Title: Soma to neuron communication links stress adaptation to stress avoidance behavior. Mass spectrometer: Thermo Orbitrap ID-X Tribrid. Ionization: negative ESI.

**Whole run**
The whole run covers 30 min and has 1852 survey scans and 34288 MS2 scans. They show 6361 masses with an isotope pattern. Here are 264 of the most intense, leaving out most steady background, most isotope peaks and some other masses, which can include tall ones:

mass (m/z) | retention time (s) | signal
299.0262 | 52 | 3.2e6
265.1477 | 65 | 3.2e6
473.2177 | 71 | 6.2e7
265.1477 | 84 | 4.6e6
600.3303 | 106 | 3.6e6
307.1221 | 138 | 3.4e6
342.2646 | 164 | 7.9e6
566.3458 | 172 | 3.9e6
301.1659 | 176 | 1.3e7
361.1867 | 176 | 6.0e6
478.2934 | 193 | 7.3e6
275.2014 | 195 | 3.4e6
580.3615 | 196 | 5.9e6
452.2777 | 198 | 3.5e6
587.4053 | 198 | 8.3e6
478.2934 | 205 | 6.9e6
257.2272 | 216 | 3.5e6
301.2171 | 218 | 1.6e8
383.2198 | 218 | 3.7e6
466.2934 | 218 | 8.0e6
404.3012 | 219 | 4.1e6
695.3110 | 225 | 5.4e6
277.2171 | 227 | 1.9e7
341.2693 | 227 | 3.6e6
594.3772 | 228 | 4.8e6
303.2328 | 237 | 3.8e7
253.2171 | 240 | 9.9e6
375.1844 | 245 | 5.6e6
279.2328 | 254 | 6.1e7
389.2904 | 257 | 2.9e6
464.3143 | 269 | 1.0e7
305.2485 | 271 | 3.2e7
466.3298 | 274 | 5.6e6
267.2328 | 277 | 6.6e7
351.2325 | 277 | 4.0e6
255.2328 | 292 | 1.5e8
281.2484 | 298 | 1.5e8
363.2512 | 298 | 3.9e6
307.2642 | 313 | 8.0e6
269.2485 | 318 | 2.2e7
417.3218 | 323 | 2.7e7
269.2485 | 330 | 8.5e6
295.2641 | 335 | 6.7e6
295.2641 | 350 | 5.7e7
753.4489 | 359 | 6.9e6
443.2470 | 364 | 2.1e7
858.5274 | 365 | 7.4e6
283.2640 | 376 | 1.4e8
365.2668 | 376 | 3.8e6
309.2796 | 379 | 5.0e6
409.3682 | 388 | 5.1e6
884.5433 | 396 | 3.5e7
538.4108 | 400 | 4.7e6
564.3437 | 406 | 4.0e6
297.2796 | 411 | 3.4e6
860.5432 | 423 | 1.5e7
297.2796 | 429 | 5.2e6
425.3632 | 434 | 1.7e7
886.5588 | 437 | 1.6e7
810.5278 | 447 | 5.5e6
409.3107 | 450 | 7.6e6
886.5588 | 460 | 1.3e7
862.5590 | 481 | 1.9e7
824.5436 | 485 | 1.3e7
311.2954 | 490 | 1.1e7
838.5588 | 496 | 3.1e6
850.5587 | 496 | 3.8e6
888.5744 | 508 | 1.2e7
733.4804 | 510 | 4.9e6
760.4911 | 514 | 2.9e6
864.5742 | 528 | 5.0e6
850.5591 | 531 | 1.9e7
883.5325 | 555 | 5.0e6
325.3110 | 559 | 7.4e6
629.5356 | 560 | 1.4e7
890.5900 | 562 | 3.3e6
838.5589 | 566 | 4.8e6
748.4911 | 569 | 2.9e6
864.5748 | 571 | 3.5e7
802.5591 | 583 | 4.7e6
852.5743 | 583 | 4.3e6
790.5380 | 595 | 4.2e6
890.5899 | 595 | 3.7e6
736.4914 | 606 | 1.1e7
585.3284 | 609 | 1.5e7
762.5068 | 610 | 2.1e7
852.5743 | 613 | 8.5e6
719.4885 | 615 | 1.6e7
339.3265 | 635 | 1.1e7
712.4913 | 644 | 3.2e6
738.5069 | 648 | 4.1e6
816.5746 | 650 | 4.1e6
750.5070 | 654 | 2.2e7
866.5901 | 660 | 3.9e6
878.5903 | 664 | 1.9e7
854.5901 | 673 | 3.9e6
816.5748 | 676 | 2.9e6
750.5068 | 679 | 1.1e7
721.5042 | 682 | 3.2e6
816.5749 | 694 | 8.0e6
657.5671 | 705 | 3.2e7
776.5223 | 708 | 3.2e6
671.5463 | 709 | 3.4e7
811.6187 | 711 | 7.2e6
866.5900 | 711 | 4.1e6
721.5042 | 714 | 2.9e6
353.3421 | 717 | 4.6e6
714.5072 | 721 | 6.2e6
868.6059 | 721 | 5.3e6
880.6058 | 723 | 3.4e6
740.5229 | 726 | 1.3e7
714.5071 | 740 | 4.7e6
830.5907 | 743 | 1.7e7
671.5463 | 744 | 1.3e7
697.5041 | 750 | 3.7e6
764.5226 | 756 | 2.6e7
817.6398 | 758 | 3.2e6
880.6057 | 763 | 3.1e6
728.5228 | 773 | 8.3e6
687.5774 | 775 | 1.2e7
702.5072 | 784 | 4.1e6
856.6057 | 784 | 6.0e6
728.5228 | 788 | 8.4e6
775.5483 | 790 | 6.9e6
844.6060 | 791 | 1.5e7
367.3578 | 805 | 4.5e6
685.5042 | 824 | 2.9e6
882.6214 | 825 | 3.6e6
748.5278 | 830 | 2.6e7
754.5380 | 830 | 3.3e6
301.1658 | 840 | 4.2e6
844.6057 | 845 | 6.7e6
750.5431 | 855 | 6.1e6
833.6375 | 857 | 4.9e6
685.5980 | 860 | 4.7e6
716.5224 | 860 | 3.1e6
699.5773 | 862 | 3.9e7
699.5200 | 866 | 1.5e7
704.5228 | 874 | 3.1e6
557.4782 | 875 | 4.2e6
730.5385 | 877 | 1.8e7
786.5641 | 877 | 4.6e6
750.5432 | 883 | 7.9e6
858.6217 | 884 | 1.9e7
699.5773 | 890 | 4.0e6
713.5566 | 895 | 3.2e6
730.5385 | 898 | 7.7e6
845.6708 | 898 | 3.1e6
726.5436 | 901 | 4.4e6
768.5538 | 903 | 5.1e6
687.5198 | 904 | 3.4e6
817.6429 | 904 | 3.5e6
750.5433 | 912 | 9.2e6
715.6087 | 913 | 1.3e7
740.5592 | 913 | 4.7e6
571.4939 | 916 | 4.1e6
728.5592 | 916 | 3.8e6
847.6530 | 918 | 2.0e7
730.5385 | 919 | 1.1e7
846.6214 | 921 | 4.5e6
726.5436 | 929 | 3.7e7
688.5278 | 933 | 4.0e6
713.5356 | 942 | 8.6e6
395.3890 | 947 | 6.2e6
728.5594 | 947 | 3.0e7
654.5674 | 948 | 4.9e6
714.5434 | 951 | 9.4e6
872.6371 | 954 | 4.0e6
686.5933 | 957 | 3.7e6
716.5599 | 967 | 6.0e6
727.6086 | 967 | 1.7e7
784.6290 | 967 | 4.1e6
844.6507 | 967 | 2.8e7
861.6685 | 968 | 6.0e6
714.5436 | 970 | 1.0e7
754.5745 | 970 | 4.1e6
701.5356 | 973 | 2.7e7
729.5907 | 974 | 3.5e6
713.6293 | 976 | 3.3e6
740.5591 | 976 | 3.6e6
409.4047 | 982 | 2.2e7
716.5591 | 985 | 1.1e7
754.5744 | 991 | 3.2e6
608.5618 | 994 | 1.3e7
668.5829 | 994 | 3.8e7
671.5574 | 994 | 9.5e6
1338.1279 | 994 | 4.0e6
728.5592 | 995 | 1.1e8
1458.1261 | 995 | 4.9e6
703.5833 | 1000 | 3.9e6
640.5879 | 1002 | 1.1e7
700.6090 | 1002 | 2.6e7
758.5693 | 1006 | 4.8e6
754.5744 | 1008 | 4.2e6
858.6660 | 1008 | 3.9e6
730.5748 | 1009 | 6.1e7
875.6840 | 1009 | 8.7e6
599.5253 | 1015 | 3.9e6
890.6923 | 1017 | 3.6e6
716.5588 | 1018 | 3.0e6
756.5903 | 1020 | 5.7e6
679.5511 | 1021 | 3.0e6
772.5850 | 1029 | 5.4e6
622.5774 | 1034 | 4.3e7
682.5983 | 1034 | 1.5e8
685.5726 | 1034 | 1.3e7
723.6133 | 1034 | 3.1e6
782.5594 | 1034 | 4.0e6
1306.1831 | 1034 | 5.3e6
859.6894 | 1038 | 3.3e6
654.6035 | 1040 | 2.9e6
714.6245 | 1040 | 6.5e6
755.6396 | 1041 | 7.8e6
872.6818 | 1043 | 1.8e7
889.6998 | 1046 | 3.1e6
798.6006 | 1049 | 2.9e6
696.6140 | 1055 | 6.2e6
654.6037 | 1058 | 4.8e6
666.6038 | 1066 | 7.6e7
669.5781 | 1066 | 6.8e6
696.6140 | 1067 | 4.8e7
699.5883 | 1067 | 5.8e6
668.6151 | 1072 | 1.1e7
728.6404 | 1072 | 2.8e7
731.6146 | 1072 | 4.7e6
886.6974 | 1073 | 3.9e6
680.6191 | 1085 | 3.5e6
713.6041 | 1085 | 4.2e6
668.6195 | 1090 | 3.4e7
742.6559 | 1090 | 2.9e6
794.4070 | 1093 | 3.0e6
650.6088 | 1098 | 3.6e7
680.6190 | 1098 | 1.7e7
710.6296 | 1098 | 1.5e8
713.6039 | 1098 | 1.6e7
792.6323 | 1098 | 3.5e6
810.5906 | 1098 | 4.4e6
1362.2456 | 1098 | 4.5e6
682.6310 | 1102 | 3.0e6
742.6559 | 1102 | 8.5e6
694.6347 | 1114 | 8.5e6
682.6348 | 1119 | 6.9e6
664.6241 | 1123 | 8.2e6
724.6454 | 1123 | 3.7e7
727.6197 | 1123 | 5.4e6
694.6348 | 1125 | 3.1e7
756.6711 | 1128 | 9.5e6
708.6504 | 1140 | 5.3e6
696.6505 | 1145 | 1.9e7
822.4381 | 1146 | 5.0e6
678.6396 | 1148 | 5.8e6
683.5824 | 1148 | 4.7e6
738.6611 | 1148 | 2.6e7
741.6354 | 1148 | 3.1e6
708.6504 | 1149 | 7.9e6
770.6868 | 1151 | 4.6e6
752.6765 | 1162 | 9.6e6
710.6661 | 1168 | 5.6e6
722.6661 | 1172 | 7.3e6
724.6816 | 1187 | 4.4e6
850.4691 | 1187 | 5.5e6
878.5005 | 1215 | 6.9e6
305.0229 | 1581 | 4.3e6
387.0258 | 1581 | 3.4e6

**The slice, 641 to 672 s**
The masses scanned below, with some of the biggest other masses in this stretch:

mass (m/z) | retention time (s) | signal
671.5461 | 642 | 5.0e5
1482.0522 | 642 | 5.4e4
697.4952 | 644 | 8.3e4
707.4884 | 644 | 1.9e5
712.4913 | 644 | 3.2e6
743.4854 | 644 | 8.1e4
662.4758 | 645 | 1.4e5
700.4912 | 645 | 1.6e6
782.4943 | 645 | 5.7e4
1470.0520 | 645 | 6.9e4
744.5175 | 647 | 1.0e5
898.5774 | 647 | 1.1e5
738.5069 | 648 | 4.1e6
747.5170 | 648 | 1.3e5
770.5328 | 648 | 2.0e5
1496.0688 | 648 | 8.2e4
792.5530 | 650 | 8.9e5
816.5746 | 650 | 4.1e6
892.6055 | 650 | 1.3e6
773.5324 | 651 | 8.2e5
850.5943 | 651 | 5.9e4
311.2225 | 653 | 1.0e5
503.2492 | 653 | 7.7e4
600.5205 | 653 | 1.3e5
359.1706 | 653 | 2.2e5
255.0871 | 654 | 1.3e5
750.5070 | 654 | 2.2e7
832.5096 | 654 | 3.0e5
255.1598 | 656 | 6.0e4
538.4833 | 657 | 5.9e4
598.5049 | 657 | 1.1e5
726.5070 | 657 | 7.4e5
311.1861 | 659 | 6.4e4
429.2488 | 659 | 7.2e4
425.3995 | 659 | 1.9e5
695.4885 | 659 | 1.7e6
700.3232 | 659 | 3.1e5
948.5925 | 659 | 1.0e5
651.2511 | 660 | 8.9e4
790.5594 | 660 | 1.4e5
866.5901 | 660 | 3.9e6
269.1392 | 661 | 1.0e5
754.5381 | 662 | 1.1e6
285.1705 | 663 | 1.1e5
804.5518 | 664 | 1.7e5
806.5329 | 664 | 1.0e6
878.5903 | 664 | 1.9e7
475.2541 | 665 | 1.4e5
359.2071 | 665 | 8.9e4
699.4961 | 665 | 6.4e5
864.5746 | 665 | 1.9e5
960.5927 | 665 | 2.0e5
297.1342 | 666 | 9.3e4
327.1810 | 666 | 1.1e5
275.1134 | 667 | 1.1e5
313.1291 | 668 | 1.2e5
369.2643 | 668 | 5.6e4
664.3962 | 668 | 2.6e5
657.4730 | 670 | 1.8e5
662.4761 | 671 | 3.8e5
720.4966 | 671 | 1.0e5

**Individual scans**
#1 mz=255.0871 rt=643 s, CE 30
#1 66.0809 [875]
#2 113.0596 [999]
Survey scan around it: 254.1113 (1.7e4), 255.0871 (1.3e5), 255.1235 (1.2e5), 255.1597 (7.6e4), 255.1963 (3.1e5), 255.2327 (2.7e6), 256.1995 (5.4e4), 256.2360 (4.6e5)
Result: Ion formula probably C12H15O6-. This scan alone may not settle the call. The spectrum may be mixed.

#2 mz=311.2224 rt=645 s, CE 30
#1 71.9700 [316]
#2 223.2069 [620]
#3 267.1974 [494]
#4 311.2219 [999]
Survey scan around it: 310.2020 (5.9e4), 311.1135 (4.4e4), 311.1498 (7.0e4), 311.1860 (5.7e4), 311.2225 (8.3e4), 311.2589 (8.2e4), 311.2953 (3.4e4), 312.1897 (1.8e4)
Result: The ion is C18H31O4-. (p = 0.94).
Annotated peaks: 223.2069 C15H27O-; 267.1974 C16H27O3-; 311.2219 precursor

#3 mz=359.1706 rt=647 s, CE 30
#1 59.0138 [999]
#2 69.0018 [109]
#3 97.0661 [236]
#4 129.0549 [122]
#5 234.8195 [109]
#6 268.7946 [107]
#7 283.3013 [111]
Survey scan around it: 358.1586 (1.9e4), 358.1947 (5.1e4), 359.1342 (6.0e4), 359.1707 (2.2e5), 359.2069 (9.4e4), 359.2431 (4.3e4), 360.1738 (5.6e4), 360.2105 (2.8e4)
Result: Ion formula probably C17H27O8-. (p = 0.80).
Annotated peaks: 59.0138 C2H3O2-; 97.0661 C6H9O-; 129.0549 C6H9O3-

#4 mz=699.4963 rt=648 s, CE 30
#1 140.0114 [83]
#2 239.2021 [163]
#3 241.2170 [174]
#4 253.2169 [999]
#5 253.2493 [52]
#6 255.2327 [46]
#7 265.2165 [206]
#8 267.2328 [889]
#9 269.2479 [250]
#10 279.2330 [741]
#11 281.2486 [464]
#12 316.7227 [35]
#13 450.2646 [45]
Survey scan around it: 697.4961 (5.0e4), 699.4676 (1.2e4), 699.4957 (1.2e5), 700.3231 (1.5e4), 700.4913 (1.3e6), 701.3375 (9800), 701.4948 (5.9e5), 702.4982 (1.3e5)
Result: Likely formula C39H73O8P ([M-H]-, ion C39H72O8P-). (p = 0.93).
Ranked candidates for C39H73O8P [M-H]-: CCCCCCCC=CCCCCCCCC(=O)OC(COC(=O)CCCCCCCC=CCCCCCCCC)COP(=O)(O)OC, p=0.21; CCCCCCCC=CCCCCCCCC(=O)OCC(COP(=O)(O)OC)OC(=O)CCCCCCCC=CCCCCCCCC, p=0.20; not listed, p=0.59
Annotated peaks: 239.2021 C15H27O2-; 241.2170 C15H29O2-; 253.2169 C16H29O2-; 255.2327 C16H31O2-; 265.2165 C17H29O2-; 267.2328 C17H31O2-; 269.2479 C17H33O2-; 279.2330 C18H31O2-; 281.2486 C18H33O2-

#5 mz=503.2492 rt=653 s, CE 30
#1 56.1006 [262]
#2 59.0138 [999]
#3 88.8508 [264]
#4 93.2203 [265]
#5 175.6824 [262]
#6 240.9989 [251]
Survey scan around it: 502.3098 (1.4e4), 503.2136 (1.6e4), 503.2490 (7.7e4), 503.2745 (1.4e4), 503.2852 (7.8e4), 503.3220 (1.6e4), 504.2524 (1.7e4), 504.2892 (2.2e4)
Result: Ion formula probably C24H39O11-. Another ion of the same compound would help confirm this. (p = 0.83) The spectrum may be mixed.
Annotated peaks: 59.0138 C2H3O2-; 240.9989 C9H5O8-

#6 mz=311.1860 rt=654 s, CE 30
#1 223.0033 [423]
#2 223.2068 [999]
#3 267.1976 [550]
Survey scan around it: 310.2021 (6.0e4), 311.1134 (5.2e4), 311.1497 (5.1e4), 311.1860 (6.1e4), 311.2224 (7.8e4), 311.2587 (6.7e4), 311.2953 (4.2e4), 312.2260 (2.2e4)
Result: The ion is C17H27O5-. (p = 0.99).
Annotated peaks: 223.2068 C15H27O-

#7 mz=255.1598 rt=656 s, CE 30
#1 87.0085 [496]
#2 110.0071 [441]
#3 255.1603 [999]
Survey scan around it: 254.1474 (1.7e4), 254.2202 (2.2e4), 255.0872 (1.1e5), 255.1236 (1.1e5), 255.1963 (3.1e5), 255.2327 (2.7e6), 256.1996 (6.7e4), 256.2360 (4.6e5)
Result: The ion is C14H23O4-. Another ion of the same compound would help confirm this. (p = 0.95).
Annotated peaks: 87.0085 C3H3O3-; 255.1603 precursor

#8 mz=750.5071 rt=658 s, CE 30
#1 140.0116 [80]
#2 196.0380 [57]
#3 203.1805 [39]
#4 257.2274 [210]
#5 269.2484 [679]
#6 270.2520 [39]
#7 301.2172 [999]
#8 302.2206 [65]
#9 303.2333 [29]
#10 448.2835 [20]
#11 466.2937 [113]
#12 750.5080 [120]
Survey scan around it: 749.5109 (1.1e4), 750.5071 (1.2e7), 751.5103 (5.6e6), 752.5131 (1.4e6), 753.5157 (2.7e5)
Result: [M-H]- of PE 17:0_20:5, C42H74NO8P (rule-based lipid annotation).
Annotated peaks: 140.0116 C2H7NO4P-; 196.0380 C5H11NO5P-; 257.2274 C19H29-; 269.2484 C17H33O2-; 301.2172 C20H29O2-; 466.2937 C22H45NO7P-; 750.5080 precursor

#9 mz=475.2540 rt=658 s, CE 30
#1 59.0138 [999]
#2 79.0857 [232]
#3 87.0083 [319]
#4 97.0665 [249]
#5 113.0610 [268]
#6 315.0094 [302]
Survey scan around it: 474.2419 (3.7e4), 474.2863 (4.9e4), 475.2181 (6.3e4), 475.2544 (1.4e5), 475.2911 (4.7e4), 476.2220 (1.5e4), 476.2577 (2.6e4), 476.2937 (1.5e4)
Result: The ion is C23H39O10-. (p = 0.96).
Annotated peaks: 59.0138 C2H3O2-; 87.0083 C3H3O3-; 97.0665 C6H9O-; 113.0610 C6H9O2-

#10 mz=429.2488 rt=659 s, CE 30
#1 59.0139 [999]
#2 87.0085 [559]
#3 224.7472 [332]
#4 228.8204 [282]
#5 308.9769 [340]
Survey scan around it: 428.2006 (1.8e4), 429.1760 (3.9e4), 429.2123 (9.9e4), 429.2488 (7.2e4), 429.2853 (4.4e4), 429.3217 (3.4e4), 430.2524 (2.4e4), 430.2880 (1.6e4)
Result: The ion is C22H37O8-. (p = 0.91).
Annotated peaks: 59.0139 C2H3O2-; 87.0085 C3H3O3-

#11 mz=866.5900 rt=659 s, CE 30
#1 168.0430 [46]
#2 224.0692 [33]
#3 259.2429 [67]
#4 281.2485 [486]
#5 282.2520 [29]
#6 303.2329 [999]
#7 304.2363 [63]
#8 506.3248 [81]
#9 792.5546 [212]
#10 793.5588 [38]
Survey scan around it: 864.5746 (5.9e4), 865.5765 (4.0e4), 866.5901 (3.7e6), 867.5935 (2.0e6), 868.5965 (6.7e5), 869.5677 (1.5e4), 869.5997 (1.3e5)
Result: Fragments are those of a phosphatidylcholine. Mass fits PC 18:1_20:4, C46H82NO8P, as [M+CH3COO]-. Double-bond positions are not determined.
Annotated peaks: 168.0430 C4H11NO4P-; 259.2429 C19H31-; 281.2485 C18H33O2-; 303.2329 C20H31O2-; 506.3248 C25H49NO7P-; 792.5546 C45H79NO8P-

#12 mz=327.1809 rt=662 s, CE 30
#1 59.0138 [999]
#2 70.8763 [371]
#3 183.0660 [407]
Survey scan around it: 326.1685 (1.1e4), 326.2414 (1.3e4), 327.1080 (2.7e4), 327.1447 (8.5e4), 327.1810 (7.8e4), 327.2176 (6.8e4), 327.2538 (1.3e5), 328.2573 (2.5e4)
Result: The ion is C17H27O6-. (p = 0.91).
Annotated peaks: 59.0138 C2H3O2-; 183.0660 C9H11O4-

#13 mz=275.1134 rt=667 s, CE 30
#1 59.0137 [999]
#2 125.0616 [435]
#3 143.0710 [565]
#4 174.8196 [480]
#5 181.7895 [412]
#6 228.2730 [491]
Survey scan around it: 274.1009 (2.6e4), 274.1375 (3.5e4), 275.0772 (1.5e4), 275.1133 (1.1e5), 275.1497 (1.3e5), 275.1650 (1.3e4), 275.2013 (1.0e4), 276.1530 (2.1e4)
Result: Ion formula probably C12H19O7-. (p = 0.76) The spectrum may be mixed.
Annotated peaks: 59.0137 C2H3O2-; 125.0616 C7H9O2-; 143.0710 C7H11O3-

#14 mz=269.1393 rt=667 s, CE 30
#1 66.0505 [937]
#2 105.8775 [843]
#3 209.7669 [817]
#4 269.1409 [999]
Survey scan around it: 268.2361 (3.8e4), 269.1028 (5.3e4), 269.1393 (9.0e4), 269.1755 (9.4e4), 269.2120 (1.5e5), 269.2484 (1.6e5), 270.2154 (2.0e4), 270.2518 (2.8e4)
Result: Ion formula probably C14H21O5-. This scan alone may not settle the call. The spectrum may be mixed.

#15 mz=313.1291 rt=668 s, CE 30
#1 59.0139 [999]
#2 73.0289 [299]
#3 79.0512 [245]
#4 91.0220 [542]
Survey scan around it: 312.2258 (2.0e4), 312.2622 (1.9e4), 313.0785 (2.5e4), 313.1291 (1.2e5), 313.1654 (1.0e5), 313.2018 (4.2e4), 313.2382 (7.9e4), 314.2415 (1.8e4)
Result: Ion formula probably C15H21O7-. (p = 0.62) The spectrum may be mixed.
Annotated peaks: 59.0139 C2H3O2-; 73.0289 C3H5O2-

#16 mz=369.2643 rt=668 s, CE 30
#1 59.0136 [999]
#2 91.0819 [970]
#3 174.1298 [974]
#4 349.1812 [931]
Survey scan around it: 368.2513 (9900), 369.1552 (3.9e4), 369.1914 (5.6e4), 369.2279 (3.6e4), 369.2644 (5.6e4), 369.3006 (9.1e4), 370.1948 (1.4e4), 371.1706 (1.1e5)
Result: Ion formula probably C21H37O5-. The spectrum may be mixed.

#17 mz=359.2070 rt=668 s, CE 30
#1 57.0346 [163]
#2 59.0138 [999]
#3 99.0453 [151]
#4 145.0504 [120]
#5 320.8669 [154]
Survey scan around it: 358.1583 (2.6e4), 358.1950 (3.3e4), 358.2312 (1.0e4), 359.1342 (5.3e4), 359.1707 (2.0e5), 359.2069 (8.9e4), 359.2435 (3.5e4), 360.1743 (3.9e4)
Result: Ion formula probably C18H31O7-. (p = 0.86) The spectrum may be mixed.
Annotated peaks: 57.0346 C3H5O-; 59.0138 C2H3O2-; 99.0453 C5H7O2-; 145.0504 C6H9O4-

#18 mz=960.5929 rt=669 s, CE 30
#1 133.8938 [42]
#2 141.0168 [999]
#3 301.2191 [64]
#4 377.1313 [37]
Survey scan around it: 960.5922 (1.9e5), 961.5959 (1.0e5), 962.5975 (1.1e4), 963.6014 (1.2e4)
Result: Ion formula probably C51H88NNaO12P-. Another ion of the same compound would help confirm this. (p = 0.78).
Annotated peaks: 141.0168 C4H6NaO4-

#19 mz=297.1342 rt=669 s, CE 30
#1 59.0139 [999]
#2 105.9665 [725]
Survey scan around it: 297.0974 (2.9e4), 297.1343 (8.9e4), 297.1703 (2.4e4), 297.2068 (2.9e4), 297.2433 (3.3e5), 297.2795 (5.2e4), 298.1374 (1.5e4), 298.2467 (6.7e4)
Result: Ion formula probably C15H21O6-. This scan alone may not settle the call. (p = 0.71) The spectrum may be mixed.
Annotated peaks: 59.0139 C2H3O2-

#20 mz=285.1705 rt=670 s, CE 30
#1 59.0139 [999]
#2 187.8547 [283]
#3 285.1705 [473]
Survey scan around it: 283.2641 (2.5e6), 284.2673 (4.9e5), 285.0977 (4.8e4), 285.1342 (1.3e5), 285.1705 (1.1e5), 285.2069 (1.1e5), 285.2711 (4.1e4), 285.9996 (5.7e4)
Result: Ion formula probably C15H25O5-. This scan alone may not settle the call. (p = 0.88) The spectrum may be mixed.
Annotated peaks: 59.0139 C2H3O2-; 285.1705 precursor

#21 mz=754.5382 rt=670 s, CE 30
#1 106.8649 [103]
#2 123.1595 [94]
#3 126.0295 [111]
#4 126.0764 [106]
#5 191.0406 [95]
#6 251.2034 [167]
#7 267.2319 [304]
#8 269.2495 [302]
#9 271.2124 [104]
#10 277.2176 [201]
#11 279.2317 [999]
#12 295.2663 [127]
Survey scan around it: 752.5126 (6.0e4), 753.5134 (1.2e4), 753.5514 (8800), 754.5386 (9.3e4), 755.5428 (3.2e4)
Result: Ion formula probably C42H77NO8P-. Another ion of the same compound would help confirm this.

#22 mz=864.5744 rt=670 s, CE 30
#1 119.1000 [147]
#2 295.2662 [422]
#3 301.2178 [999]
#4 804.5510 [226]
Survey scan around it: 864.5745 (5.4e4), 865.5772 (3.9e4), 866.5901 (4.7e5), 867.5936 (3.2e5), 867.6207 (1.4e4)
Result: Ion formula probably C48H83NO10P-. (p = 0.79).
Annotated peaks: 301.2178 C20H29O2-

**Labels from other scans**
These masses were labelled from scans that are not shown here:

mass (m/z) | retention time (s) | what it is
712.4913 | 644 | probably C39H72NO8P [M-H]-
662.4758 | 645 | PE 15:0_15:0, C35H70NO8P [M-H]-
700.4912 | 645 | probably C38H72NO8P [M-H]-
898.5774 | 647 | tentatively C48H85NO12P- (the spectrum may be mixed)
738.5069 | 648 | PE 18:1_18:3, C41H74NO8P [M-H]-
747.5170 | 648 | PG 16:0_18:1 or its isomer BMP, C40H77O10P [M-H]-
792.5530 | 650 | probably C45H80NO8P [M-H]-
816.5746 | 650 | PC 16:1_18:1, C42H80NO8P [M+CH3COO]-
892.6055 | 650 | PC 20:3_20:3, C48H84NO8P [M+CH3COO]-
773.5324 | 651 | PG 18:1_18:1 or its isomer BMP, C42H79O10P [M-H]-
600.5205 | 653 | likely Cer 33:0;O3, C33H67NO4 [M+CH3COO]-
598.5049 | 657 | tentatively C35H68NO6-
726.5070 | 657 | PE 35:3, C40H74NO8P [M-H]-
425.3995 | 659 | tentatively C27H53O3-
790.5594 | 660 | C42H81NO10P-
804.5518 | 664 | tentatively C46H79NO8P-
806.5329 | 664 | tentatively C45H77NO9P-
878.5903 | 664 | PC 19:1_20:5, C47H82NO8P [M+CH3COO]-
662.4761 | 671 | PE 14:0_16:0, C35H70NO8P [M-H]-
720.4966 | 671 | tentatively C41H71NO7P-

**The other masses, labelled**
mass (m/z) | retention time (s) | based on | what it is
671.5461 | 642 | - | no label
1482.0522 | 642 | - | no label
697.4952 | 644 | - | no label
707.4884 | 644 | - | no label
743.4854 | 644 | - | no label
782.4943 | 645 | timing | probably [M-H+CH3COONa]- of the molecule that gives 700.4912 (C38H72NO8P)
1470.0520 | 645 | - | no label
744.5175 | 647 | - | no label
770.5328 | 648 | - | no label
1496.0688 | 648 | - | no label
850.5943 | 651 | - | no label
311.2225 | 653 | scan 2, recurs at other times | C18H31O4- (perhaps background, or a peak's tail)
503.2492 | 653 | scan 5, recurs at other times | tentatively C24H39O11- (the spectrum may be mixed) (perhaps background, or a peak's tail)
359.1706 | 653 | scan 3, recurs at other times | tentatively C17H27O8- (perhaps background, or a peak's tail)
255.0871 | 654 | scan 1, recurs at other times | tentatively C12H15O6- (the spectrum may be mixed) (perhaps background, or a peak's tail)
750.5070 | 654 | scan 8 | PE 17:0_20:5, C42H74NO8P [M-H]-
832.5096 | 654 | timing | probably [M-H+CH3COONa]- of the molecule that gives 750.5070 (PE 17:0_20:5)
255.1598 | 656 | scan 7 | probably C14H23O4-
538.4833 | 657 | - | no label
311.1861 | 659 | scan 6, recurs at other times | C17H27O5- (perhaps background, or a peak's tail)
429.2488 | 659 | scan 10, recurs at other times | C22H37O8- (perhaps background, or a peak's tail)
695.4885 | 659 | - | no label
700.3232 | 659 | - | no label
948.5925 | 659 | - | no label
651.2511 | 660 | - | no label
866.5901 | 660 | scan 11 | PC 18:1_20:4, C46H82NO8P [M+CH3COO]-
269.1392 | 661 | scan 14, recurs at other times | tentatively C14H21O5- (the spectrum may be mixed) (perhaps background, or a peak's tail)
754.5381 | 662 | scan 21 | tentatively C42H77NO8P-
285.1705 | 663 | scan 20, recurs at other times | tentatively C15H25O5- (the spectrum may be mixed) (perhaps background, or a peak's tail)
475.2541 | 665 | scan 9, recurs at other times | C23H39O10- (perhaps background, or a peak's tail)
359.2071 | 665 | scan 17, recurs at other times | tentatively C18H31O7- (the spectrum may be mixed) (perhaps background, or a peak's tail)
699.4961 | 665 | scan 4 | probably C39H73O8P [M-H]-
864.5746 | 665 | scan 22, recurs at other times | tentatively C48H83NO10P- (perhaps background, or a peak's tail)
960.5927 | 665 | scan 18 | tentatively C51H88NNaO12P-
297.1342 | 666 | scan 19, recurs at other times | tentatively C15H21O6- (the spectrum may be mixed) (perhaps background, or a peak's tail)
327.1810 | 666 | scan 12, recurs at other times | C17H27O6- (perhaps background, or a peak's tail)
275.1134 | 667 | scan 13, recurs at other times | tentatively C12H19O7- (the spectrum may be mixed) (perhaps background, or a peak's tail)
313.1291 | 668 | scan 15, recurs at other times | tentatively C15H21O7- (the spectrum may be mixed) (perhaps background, or a peak's tail)
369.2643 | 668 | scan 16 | tentatively C21H37O5- (the spectrum may be mixed)
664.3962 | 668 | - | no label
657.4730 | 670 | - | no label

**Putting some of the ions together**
- At 645 s, 2 masses probably come from one molecule, C38H72NO8P: 700.4912 [M-H]- and 782.4943 [M-H+CH3COONa]-.
- At 654 s, 2 masses probably come from one molecule, PE 17:0_20:5 (C42H74NO8P): 750.5070 [M-H]- and 832.5096 [M-H+CH3COONa]-.